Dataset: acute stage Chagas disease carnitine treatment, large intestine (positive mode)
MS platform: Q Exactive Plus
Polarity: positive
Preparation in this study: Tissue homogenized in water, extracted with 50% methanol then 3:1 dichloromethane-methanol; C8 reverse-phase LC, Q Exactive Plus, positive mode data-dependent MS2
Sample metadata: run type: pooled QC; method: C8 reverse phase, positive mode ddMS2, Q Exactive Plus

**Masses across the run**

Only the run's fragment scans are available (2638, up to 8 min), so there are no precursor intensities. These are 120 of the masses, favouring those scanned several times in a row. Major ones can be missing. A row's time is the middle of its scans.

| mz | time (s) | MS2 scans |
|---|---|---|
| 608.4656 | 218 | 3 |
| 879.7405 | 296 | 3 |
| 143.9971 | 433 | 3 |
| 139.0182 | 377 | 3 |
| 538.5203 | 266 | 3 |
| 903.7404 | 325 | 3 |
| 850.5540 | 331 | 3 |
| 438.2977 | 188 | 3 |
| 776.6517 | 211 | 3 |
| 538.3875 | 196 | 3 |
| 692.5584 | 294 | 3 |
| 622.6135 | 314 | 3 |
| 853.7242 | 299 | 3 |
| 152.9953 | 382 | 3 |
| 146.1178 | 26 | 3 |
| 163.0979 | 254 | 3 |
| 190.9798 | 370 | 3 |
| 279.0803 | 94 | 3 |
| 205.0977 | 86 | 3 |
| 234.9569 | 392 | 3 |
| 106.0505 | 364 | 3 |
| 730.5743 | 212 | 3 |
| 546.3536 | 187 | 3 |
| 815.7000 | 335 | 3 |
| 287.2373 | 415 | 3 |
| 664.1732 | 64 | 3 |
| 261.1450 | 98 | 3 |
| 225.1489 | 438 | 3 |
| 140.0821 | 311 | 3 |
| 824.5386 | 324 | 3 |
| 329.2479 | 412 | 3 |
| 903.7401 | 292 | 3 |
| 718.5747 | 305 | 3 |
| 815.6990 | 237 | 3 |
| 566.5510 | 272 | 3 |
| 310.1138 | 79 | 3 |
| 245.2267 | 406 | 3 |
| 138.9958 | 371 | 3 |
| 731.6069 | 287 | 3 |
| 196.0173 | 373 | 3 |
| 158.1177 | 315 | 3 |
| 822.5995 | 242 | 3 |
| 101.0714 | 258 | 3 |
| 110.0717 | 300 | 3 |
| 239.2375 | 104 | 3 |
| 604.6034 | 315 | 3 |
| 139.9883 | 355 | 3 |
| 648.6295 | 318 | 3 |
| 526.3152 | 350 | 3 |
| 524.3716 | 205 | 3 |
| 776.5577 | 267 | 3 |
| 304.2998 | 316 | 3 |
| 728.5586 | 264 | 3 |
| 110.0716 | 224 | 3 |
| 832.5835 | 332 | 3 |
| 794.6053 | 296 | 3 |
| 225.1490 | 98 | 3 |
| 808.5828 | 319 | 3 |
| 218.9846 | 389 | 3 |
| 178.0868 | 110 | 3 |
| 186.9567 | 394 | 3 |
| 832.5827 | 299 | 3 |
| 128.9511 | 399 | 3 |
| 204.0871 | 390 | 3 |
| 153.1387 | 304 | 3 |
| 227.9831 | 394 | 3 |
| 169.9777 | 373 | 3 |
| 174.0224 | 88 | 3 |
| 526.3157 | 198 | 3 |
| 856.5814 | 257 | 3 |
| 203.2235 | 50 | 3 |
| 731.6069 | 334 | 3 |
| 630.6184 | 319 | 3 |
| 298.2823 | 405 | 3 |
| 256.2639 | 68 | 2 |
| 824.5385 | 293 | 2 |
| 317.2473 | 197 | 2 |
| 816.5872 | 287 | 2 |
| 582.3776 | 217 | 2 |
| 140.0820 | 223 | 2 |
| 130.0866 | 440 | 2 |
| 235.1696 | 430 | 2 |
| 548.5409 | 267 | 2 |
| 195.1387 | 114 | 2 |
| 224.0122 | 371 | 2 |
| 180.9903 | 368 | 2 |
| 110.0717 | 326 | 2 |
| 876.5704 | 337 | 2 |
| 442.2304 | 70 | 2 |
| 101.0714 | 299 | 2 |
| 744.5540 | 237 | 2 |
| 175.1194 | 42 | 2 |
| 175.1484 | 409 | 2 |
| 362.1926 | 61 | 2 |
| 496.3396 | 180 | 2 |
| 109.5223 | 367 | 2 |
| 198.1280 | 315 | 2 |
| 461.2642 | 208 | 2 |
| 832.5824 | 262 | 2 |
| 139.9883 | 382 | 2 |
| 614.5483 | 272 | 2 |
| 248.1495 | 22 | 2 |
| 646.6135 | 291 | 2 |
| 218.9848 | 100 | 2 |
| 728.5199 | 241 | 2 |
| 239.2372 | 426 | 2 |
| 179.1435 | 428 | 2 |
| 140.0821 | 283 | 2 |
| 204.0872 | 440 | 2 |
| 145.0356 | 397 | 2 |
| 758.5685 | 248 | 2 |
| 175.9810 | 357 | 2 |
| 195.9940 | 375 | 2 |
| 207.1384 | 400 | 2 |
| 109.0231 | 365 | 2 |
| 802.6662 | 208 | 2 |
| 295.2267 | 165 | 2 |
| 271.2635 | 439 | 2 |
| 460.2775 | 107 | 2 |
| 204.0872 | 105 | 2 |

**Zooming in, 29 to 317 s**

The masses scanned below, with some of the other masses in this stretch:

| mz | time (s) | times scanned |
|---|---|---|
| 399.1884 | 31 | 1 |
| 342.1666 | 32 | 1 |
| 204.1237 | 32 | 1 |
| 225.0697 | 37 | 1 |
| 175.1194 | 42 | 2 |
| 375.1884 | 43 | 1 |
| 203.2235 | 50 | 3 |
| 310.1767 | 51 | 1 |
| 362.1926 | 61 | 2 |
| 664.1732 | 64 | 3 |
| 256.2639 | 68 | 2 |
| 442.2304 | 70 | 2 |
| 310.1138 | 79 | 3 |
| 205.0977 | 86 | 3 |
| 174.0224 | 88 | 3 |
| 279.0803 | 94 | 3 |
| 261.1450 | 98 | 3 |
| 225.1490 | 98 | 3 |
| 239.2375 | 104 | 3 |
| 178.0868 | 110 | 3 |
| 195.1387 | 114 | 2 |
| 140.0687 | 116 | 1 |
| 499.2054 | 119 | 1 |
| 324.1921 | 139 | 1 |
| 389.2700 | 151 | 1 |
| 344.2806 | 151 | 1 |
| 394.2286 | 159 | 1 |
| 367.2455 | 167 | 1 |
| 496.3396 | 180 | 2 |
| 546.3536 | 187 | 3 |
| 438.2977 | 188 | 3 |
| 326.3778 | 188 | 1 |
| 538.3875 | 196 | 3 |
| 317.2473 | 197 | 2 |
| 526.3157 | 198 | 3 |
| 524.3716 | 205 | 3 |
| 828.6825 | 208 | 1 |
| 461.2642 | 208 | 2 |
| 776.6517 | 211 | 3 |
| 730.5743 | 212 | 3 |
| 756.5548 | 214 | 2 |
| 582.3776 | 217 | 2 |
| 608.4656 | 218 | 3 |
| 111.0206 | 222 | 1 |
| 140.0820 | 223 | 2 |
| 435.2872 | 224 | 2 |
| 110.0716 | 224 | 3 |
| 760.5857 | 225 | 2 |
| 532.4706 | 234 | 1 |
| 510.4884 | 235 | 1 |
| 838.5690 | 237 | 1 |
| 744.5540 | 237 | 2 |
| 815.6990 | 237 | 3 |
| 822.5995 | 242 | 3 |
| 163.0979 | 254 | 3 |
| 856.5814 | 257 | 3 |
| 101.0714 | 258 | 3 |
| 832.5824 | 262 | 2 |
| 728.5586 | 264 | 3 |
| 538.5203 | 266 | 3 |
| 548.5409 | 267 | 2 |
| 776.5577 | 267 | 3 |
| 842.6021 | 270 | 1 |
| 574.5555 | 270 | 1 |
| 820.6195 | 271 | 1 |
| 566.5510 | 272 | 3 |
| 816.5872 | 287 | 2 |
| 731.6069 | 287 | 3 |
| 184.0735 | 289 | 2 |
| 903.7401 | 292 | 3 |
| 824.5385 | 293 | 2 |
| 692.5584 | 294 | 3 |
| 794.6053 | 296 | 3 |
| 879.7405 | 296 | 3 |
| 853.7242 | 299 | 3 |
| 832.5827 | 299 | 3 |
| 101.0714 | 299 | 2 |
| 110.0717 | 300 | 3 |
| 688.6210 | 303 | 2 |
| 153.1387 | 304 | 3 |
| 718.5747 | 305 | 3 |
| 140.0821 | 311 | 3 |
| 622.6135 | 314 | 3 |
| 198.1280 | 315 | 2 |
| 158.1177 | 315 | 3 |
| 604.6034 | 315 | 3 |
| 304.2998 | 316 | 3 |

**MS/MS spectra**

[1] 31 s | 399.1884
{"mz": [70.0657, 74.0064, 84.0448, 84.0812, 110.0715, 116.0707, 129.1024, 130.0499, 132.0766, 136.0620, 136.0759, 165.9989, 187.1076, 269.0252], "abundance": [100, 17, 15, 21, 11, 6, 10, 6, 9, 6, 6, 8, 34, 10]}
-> Ion C17H27N4O7+, likely [M+H]+ of C17H26N4O7; structure open.
Peak assignments:
  m/z 70.0657 C4H8N+
  m/z 84.0448 C4H6NO+
  m/z 84.0812 C5H10N+
  m/z 110.0715 C5H8N3+
  m/z 116.0707 C5H10NO2+
  m/z 129.1024 C6H13N2O+
  m/z 130.0499 C5H8NO3+
  m/z 132.0766 C4H10N3O2+
  m/z 136.0759 C8H10NO+
  m/z 165.9989 C3H4NO7+
  m/z 187.1076 C8H15N2O3+

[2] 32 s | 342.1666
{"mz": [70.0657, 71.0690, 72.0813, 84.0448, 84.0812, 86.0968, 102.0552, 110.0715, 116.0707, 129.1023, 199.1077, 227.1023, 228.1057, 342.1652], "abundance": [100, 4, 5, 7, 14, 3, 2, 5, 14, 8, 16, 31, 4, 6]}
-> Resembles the [M+H]+ spectrum of Miridesap (O=C(O)C1CCCN1C(=O)CCCCC(=O)N1CCCC1C(=O)O, m/z 341.1707); the precursor differs by +N -CH. So [M+H]+ of C15H23N3O6. The formula is firmer than the structure.
Peak assignments:
  m/z 70.0657 C4H8N+
  m/z 84.0448 C4H6NO+
  m/z 102.0552 C4H8NO2+
  m/z 116.0707 C5H10NO2+
  m/z 199.1077 C9H15N2O3+ (loss of C6H9NO3)
  m/z 227.1023 C10H15N2O4+ (loss of C5H9NO2)
  m/z 342.1652 C15H24N3O6+ precursor

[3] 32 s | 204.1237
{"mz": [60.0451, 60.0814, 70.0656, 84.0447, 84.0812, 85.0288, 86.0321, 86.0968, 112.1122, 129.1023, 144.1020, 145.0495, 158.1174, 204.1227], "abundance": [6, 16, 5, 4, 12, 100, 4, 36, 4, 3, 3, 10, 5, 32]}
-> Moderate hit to Acetylcarnitine, CC(=O)OC(CC(=O)[O-])C[N+](C)(C)C; C9H17NO4 as [M+H]+. The formula is firmer than the structure.
Peak assignments:
  m/z 60.0814 C3H10N+ (loss of C6H8O4)
  m/z 84.0812 C5H10N+ (loss of C4H8O4)
  m/z 85.0288 C4H5O2+ (loss of C5H13NO2)
  m/z 144.1020 C7H14NO2+ (loss of C2H4O2)
  m/z 145.0495 C6H9O4+ (loss of C3H9N)
  m/z 204.1227 C9H18NO4+ precursor

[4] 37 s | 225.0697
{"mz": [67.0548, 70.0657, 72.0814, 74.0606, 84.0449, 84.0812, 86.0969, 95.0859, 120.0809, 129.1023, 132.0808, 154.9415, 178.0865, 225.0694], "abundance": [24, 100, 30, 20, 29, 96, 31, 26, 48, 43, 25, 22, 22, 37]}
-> Tentative formulas, best first: C10H13N2O2S+, score 0.72. The first would be C10H12N2O2S as [M+H]+. Under C10H13N2O2S+: assigned ions: 178.0865 C10H12NO2+, 132.0808 C9H10N+, 120.0809 C8H10N+, 95.0859 C7H11+, 84.0812 C5H10N+, 84.0449 C4H6NO+, 74.0606 C3H8NO+, 72.0814 C4H10N+, 70.0657 C4H8N+, 67.0548 C5H7+.

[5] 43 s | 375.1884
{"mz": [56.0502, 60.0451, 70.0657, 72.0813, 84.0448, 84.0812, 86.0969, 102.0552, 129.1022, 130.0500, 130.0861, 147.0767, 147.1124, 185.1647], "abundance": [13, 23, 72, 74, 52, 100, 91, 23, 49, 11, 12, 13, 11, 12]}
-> Ion C15H27N4O7+, likely [M+H]+ of C15H26N4O7; structure open.
Chance of each structure for C15H26N4O7 [M+H]+:
  Gln-Asp-Ile, CCC(C)C(NC(=O)C(CC(=O)O)NC(=O)C(N)CCC(N)=O)C(=O)O 0.07
  Asn-Glu-Ile, CCC(C)C(NC(=O)C(CCC(=O)O)NC(=O)C(N)CC(N)=O)C(=O)O 0.03
  something else 0.90
Peak assignments:
  m/z 56.0502 C3H6N+
  m/z 60.0451 C2H6NO+
  m/z 70.0657 C4H8N+
  m/z 72.0813 C4H10N+
  m/z 84.0448 C4H6NO+
  m/z 84.0812 C5H10N+
  m/z 86.0969 C5H12N+
  m/z 102.0552 C4H8NO2+
  m/z 129.1022 C6H13N2O+
  m/z 130.0500 C5H8NO3+
  m/z 130.0861 C6H12NO2+
  m/z 147.0767 C5H11N2O3+
  m/z 147.1124 C6H15N2O2+
  m/z 185.1647 C10H21N2O+ (loss of C5H6N2O6)

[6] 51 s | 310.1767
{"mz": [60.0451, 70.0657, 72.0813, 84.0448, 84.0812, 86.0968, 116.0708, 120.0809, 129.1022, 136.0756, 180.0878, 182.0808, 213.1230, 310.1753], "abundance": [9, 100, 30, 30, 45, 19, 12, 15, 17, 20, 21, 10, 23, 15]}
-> [M+H]+ of C15H23N3O4; a weak lead is Pro-Pro-Pro, O=C(O)C1CCCN1C(=O)C1CCCN1C(=O)C1CCCN1 or something close to it.
Peak assignments:
  m/z 60.0451 C2H6NO+
  m/z 70.0657 C4H8N+
  m/z 72.0813 C4H10N+
  m/z 84.0448 C4H6NO+
  m/z 84.0812 C5H10N+
  m/z 86.0968 C5H12N+
  m/z 116.0708 C5H10NO2+ (loss of C10H14N2O2)
  m/z 120.0809 C8H10N+ (loss of C7H14N2O4)
  m/z 129.1022 C6H13N2O+ (loss of C9H11NO3)
  m/z 136.0756 C8H10NO+ (loss of C7H14N2O3)
  m/z 182.0808 C9H12NO3+ (loss of C6H12N2O)
  m/z 213.1230 C10H17N2O3+ (loss of C5H7NO)
  m/z 310.1753 C15H24N3O4+ precursor

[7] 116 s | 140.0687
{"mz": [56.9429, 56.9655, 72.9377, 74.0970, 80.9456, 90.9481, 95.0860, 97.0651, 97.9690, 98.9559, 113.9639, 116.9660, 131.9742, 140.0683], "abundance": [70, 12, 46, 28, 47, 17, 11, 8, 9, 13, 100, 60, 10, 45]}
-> Reads as inorganic or metal-containing ion.

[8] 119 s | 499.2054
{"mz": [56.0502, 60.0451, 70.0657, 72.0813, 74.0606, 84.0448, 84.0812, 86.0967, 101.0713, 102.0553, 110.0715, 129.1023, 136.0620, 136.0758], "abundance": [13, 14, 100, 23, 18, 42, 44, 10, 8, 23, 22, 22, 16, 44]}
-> Fragments with one fitting formula: 136.0620 C5H6N5+, 110.0715 C5H8N3+, 102.0553 C4H8NO2+, 101.0713 C4H9N2O+, 86.0967 C5H12N+, 84.0812 C5H10N+, 84.0448 C4H6NO+, 74.0606 C3H8NO+, 72.0813 C4H10N+, 70.0657 C4H8N+, 60.0451 C2H6NO+, 56.0502 C3H6N+. Often a marker: 136.0620 (protonated adenine), 110.0715 (histidine immonium), 84.0812 (lysine or pipecolate immonium); isomers are possible.

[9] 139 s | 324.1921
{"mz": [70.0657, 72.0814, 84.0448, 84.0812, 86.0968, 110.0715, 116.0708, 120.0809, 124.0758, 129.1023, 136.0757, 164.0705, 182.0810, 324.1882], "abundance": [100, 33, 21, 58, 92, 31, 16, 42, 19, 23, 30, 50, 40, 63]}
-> Tentative formulas, best first: C16H26N3O4+, score 0.67. The first would be C16H25N3O4 as [M+H]+. Under C16H26N3O4+: assigned ions: 182.0810 C9H12NO3+, 164.0705 C9H10NO2+, 136.0757 C8H10NO+, 129.1023 C6H13N2O+, 124.0758 C7H10NO+, 120.0809 C8H10N+, 116.0708 C5H10NO2+, 110.0715 C5H8N3+, 86.0968 C5H12N+, 84.0812 C5H10N+, 84.0448 C4H6NO+, 72.0814 C4H10N+, 70.0657 C4H8N+.

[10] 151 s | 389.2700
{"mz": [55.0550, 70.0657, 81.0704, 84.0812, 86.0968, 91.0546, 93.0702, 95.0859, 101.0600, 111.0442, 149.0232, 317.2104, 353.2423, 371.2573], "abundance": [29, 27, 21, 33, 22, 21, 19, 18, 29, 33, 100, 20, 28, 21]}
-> Fragments with one fitting formula: 111.0442 C6H7O2+, 101.0600 C5H9O2+, 95.0859 C7H11+, 93.0702 C7H9+, 91.0546 C7H7+, 86.0968 C5H12N+, 84.0812 C5H10N+, 81.0704 C6H9+, 70.0657 C4H8N+, 55.0550 C4H7+. Often a marker: 91.0546 (benzyl or tropylium), 86.0968 (leucine or isoleucine immonium), 84.0812 (lysine or pipecolate immonium); isomers are possible.

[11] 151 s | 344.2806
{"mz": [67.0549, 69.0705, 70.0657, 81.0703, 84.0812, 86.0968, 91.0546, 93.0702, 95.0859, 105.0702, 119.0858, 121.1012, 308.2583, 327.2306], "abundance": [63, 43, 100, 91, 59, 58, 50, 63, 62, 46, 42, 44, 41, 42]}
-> Ion formula probably C19H38NO4+.
Peak assignments:
  m/z 67.0549 C5H7+
  m/z 69.0705 C5H9+
  m/z 81.0703 C6H9+
  m/z 91.0546 C7H7+
  m/z 93.0702 C7H9+
  m/z 95.0859 C7H11+
  m/z 105.0702 C8H9+
  m/z 119.0858 C9H11+
  m/z 121.1012 C9H13+
  m/z 308.2583 C19H34NO2+ (loss of 2 H2O)

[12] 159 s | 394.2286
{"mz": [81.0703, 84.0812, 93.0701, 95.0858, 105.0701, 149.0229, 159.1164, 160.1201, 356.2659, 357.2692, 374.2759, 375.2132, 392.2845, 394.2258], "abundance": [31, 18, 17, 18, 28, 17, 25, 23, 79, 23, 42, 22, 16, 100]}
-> Fragments with one fitting formula: 105.0701 C8H9+, 95.0858 C7H11+, 93.0701 C7H9+, 84.0812 C5H10N+, 81.0703 C6H9+. Often a marker: 84.0812 (lysine or pipecolate immonium); isomers are possible.

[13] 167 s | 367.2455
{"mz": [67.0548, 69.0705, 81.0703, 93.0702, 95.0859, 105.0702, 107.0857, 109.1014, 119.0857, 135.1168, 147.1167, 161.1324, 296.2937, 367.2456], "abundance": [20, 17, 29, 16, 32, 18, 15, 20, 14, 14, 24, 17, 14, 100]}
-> Fragments with one fitting formula: 161.1324 C12H17+, 147.1167 C11H15+, 135.1168 C10H15+, 119.0857 C9H11+, 109.1014 C8H13+, 107.0857 C8H11+, 105.0702 C8H9+, 95.0859 C7H11+, 93.0702 C7H9+, 81.0703 C6H9+, 69.0705 C5H9+, 67.0548 C5H7+.

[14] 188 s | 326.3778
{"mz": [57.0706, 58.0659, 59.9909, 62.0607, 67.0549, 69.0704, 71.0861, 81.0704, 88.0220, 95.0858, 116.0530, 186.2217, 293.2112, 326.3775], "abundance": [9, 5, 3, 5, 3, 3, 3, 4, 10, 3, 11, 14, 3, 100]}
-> Ion formula C22H48N+; adduct and structure open.

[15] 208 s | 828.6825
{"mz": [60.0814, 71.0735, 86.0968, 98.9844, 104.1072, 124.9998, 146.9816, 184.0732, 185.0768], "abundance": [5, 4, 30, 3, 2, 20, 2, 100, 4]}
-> Ion C48H95NO7P+, likely [M+H]+ of C48H94NO7P; structure open.
Peak assignments:
  m/z 60.0814 C3H10N+
  m/z 86.0968 C5H12N+
  m/z 124.9998 C2H6O4P+
  m/z 184.0732 C5H15NO4P+

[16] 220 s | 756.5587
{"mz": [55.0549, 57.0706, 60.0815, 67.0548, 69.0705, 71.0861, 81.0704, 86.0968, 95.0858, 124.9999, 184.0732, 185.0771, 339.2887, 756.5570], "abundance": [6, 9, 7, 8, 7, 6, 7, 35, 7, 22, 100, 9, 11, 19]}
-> Likely the lipid PC 34:3 (C42H78NO8P, [M+H]+). A better scan would help confirm this.
Peak assignments:
  m/z 55.0549 C4H7+
  m/z 57.0706 C4H9+
  m/z 60.0815 C3H10N+
  m/z 67.0548 C5H7+
  m/z 69.0705 C5H9+
  m/z 71.0861 C5H11+
  m/z 81.0704 C6H9+
  m/z 86.0968 C5H12N+
  m/z 95.0858 C7H11+
  m/z 124.9999 C2H6O4P+
  m/z 184.0732 C5H15NO4P+
  m/z 339.2887 C21H39O3+
  m/z 756.5570 C42H79NO8P+ precursor

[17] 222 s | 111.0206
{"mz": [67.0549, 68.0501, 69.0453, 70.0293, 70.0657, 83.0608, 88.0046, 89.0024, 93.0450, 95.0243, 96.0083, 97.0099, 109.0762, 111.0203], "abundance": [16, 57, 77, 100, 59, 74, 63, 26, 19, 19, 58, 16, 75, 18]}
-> Fragments with one fitting formula: 96.0083 C4H2NO2+, 95.0243 C4H3N2O+.

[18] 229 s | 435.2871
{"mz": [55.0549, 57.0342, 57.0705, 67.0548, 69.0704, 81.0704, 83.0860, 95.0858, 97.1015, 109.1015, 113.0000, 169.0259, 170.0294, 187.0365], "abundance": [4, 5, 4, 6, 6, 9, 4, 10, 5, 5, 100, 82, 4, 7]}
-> Ion C22H44O6P+, likely [M+H]+ of C22H43O6P; structure open.
Chance of each structure for C22H43O6P [M+H]+:
  CCCCCCCCC=CCCCCCCC=COCC(O)COP(=O)(O)OC (in silico) 0.15
  something else 0.85
Peak assignments:
  m/z 55.0549 C4H7+
  m/z 57.0342 C3H5O+
  m/z 67.0548 C5H7+
  m/z 69.0704 C5H9+
  m/z 81.0704 C6H9+
  m/z 83.0860 C6H11+
  m/z 95.0858 C7H11+
  m/z 97.1015 C7H13+
  m/z 109.1015 C8H13+
  m/z 113.0000 CH6O4P+
  m/z 169.0259 C4H10O5P+
  m/z 187.0365 C4H12O6P+

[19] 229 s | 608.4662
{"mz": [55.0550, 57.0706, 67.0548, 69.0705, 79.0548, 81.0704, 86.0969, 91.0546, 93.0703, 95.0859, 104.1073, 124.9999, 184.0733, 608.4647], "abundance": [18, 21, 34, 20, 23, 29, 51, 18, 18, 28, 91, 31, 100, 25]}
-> Level 3: LPC 24:0 | C32H66NO7P | [M+H]+.
Peak assignments:
  m/z 55.0550 C4H7+
  m/z 57.0706 C4H9+
  m/z 67.0548 C5H7+
  m/z 69.0705 C5H9+
  m/z 79.0548 C6H7+
  m/z 81.0704 C6H9+
  m/z 86.0969 C5H12N+
  m/z 91.0546 C7H7+
  m/z 93.0703 C7H9+
  m/z 95.0859 C7H11+
  m/z 104.1073 C5H14NO+
  m/z 124.9999 C2H6O4P+
  m/z 184.0733 C5H15NO4P+
  m/z 608.4647 C32H67NO7P+ precursor

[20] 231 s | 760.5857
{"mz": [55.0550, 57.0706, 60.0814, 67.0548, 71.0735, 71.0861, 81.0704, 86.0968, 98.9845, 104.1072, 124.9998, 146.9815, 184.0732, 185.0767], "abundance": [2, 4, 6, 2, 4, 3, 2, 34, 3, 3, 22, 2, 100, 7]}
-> Ion formula C42H83NO8P+; adduct and structure open.
Peak assignments:
  m/z 60.0814 C3H10N+
  m/z 86.0968 C5H12N+
  m/z 124.9998 C2H6O4P+
  m/z 184.0732 C5H15NO4P+

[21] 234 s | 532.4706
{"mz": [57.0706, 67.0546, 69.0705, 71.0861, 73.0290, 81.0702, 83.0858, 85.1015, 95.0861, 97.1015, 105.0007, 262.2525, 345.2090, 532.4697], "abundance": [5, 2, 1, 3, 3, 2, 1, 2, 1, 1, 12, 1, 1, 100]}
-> Ion formula C32H63NNaO3+; adduct and structure open. This ion alone may not settle the call.
Peak assignments:
  m/z 57.0706 C4H9+
  m/z 67.0546 C5H7+
  m/z 69.0705 C5H9+
  m/z 71.0861 C5H11+
  m/z 73.0290 C3H5O2+
  m/z 81.0702 C6H9+
  m/z 83.0858 C6H11+
  m/z 85.1015 C6H13+
  m/z 95.0861 C7H11+
  m/z 97.1015 C7H13+
  m/z 532.4697 C32H63NNaO3+ precursor

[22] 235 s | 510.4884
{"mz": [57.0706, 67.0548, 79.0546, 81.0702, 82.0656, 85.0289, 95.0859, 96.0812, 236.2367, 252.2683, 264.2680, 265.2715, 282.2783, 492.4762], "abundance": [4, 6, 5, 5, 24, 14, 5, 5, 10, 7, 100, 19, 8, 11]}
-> Level 3: Cer 18:1;O2/14:0 | C32H63NO3 | [M+H]+.
Peak assignments:
  m/z 57.0706 C4H9+
  m/z 67.0548 C5H7+
  m/z 79.0546 C6H7+
  m/z 81.0702 C6H9+
  m/z 82.0656 C5H8N+
  m/z 85.0289 C4H5O2+
  m/z 95.0859 C7H11+
  m/z 96.0812 C6H10N+
  m/z 236.2367 C16H30N+
  m/z 252.2683 C17H34N+
  m/z 264.2680 C18H34N+

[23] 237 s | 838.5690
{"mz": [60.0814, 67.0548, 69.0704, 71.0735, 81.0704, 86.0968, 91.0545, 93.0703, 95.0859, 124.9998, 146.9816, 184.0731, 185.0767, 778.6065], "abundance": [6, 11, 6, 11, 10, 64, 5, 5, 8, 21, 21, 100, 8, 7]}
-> Ion formula probably C48H82NNaO7P+. This ion alone may not settle the call.
Peak assignments:
  m/z 60.0814 C3H10N+
  m/z 67.0548 C5H7+
  m/z 69.0704 C5H9+
  m/z 81.0704 C6H9+
  m/z 86.0968 C5H12N+
  m/z 91.0545 C7H7+
  m/z 93.0703 C7H9+
  m/z 95.0859 C7H11+
  m/z 146.9816 C2H5NaO4P+

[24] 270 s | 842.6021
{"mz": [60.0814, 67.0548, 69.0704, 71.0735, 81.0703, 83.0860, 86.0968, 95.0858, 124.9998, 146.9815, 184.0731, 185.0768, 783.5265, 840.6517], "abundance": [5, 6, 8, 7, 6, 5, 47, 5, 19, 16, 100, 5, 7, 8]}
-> Ion formula probably C48H86NNaO7P+. This ion alone may not settle the call.
Peak assignments:
  m/z 60.0814 C3H10N+
  m/z 67.0548 C5H7+
  m/z 69.0704 C5H9+
  m/z 81.0703 C6H9+
  m/z 83.0860 C6H11+
  m/z 86.0968 C5H12N+
  m/z 95.0858 C7H11+
  m/z 146.9815 C2H5NaO4P+

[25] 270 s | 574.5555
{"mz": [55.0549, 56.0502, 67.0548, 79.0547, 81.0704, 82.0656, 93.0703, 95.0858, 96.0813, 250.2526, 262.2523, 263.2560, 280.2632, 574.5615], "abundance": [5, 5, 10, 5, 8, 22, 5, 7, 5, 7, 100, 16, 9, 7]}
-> Likely the lipid Cer 38:2;O2 (C38H73NO3, [M+H-H2O]+).
Peak assignments:
  m/z 55.0549 C4H7+
  m/z 56.0502 C3H6N+
  m/z 67.0548 C5H7+
  m/z 79.0547 C6H7+
  m/z 81.0704 C6H9+
  m/z 82.0656 C5H8N+
  m/z 93.0703 C7H9+
  m/z 95.0858 C7H11+
  m/z 96.0813 C6H10N+
  m/z 250.2526 C17H32N+
  m/z 262.2523 C18H32N+
  m/z 280.2632 C18H34NO+
  m/z 574.5615 C38H72NO2+ precursor

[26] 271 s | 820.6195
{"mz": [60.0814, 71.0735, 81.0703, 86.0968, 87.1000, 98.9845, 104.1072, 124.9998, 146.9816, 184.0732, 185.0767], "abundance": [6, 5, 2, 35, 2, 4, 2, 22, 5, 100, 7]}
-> Likely the lipid PC O-40:6 (C48H86NO7P, [M+H]+).
Peak assignments:
  m/z 60.0814 C3H10N+
  m/z 86.0968 C5H12N+
  m/z 124.9998 C2H6O4P+
  m/z 184.0732 C5H15NO4P+

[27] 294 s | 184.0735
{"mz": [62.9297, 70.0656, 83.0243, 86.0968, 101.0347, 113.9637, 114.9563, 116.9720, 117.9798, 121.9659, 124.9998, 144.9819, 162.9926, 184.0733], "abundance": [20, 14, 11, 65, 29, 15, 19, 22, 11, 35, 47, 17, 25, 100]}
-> Ion formula C5H15NO4P+; adduct and structure open. May be an in-source fragment.

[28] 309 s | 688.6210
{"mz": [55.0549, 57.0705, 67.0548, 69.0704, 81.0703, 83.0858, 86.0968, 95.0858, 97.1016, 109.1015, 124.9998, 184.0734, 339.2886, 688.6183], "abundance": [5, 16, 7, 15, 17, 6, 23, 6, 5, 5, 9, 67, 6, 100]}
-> Fragments with one fitting formula: 109.1015 C8H13+, 97.1016 C7H13+, 95.0858 C7H11+, 86.0968 C5H12N+, 83.0858 C6H11+, 81.0703 C6H9+, 69.0704 C5H9+, 67.0548 C5H7+, 57.0705 C4H9+, 55.0549 C4H7+.

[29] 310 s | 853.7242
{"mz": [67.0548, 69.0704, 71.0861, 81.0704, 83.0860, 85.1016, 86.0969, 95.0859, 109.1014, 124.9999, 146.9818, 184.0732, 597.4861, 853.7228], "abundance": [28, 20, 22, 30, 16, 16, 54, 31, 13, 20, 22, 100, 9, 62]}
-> Fragments with one fitting formula: 109.1014 C8H13+, 95.0859 C7H11+, 86.0969 C5H12N+, 85.1016 C6H13+, 83.0860 C6H11+, 81.0704 C6H9+, 71.0861 C5H11+, 69.0704 C5H9+, 67.0548 C5H7+.

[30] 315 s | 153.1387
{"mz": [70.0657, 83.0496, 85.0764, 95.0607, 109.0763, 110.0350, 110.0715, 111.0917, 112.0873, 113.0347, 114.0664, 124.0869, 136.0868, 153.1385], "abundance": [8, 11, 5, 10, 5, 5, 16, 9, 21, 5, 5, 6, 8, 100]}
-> Ion formula probably C9H17N2+. A better scan would help confirm this.

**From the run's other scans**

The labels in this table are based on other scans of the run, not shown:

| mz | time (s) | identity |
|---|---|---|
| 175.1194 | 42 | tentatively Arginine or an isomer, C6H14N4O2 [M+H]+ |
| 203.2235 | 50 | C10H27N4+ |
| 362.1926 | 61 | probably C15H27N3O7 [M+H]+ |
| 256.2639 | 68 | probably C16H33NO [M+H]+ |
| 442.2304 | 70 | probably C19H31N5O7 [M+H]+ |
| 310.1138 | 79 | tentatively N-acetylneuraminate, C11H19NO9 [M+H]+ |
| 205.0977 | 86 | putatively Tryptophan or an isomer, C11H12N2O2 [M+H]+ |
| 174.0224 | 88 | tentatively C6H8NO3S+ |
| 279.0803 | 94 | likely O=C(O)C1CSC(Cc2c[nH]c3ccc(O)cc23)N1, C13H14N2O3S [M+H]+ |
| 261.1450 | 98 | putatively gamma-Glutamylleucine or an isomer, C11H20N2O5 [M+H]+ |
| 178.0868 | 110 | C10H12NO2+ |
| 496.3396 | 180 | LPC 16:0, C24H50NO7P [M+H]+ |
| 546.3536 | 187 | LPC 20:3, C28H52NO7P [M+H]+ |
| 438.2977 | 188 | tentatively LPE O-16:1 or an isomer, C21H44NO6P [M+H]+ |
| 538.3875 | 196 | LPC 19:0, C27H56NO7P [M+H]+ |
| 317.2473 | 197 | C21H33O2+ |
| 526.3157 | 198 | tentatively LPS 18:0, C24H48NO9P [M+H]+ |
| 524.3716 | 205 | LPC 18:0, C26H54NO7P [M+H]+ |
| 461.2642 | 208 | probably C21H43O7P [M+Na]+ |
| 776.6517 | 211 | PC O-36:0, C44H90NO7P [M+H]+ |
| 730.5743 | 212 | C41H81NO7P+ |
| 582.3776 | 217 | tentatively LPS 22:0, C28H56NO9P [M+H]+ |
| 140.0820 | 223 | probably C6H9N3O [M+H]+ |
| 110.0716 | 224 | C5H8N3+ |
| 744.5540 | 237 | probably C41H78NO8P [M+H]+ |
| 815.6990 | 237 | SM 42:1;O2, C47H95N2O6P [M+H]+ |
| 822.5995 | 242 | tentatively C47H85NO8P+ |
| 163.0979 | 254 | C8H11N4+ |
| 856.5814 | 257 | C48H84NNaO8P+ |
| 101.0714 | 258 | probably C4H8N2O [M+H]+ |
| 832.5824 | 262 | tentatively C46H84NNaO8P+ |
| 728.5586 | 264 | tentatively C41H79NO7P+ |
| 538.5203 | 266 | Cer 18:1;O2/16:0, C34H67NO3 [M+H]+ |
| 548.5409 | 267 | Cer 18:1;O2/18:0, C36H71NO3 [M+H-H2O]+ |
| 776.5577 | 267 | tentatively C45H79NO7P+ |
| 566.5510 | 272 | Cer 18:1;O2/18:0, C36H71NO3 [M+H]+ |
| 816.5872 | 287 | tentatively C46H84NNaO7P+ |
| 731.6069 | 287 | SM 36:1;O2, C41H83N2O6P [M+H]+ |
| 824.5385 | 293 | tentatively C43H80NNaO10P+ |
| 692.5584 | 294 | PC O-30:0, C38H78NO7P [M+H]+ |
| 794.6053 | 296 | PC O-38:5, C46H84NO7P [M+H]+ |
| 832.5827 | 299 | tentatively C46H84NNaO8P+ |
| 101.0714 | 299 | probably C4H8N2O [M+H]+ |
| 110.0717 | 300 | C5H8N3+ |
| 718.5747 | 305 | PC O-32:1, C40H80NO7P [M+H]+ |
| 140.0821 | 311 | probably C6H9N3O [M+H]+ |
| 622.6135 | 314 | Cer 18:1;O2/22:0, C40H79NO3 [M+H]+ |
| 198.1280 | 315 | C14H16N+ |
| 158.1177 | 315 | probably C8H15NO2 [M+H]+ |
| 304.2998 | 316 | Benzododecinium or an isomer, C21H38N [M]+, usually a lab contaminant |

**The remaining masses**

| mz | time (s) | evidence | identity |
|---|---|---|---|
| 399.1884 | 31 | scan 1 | probably C17H26N4O7 [M+H]+ |
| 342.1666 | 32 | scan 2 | probably C15H23N3O6 [M+H]+ |
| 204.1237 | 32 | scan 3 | tentatively Acetylcarnitine or an isomer, C9H17NO4 [M+H]+ |
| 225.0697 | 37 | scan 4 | not assigned |
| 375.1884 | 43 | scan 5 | probably C15H26N4O7 [M+H]+ |
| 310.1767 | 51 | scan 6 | tentatively Pro-Pro-Pro or an isomer, C15H23N3O4 [M+H]+ |
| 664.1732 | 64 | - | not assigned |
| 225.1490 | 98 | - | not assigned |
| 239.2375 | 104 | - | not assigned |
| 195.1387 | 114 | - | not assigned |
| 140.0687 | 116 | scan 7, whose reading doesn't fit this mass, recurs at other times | not assigned (perhaps background, or a peak's tail) |
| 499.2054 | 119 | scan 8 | not assigned |
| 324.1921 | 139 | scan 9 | not assigned |
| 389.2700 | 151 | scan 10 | not assigned |
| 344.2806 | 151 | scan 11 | tentatively C19H38NO4+ |
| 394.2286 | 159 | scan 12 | not assigned |
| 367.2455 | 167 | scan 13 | not assigned |
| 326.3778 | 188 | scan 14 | probably C22H48N+ |
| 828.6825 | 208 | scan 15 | probably C48H94NO7P [M+H]+ |
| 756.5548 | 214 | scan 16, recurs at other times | likely PC 34:3, C42H78NO8P [M+H]+ (perhaps background, or a peak's tail) |
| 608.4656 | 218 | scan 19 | LPC 24:0, C32H66NO7P [M+H]+ |
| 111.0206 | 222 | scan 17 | not assigned |
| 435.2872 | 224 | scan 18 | probably C22H43O6P [M+H]+ |
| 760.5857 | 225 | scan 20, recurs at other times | C42H83NO8P+ (perhaps background, or a peak's tail) |
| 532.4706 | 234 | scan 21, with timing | probably [M+Na]+ of the molecule that gives 510.4884 (Cer 18:1;O2/14:0) |
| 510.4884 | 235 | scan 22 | Cer 18:1;O2/14:0, C32H63NO3 [M+H]+ |
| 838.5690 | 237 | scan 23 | tentatively C48H82NNaO7P+ |
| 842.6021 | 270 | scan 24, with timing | probably [M+Na]+ of the molecule that gives 820.6195 (likely PC O-40:6) |
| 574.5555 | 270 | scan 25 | likely Cer 38:2;O2, C38H73NO3 [M+H-H2O]+ |
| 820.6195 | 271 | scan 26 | likely PC O-40:6, C48H86NO7P [M+H]+ |
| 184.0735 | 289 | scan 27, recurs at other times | probably C5H15NO4P+ (perhaps background, or a peak's tail) |
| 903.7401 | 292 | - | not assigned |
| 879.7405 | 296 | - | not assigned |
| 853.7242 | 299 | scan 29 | not assigned |
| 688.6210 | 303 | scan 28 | not assigned |
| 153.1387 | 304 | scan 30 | tentatively C9H17N2+ |
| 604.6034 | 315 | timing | probably [M+H-H2O]+ of the molecule that gives 622.6135 (Cer 18:1;O2/22:0) |

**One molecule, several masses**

- At 235 s, 2 masses probably come from one molecule, Cer 18:1;O2/14:0 (C32H63NO3): 510.4884 [M+H]+ and 532.4706 [M+Na]+.
- At 271 s, 2 masses probably come from one molecule, likely PC O-40:6 (C48H86NO7P): 820.6195 [M+H]+ and 842.6021 [M+Na]+.
- At 314 s, 2 masses probably come from one molecule, Cer 18:1;O2/22:0 (C40H79NO3): 622.6135 [M+H]+ and 604.6034 [M+H-H2O]+.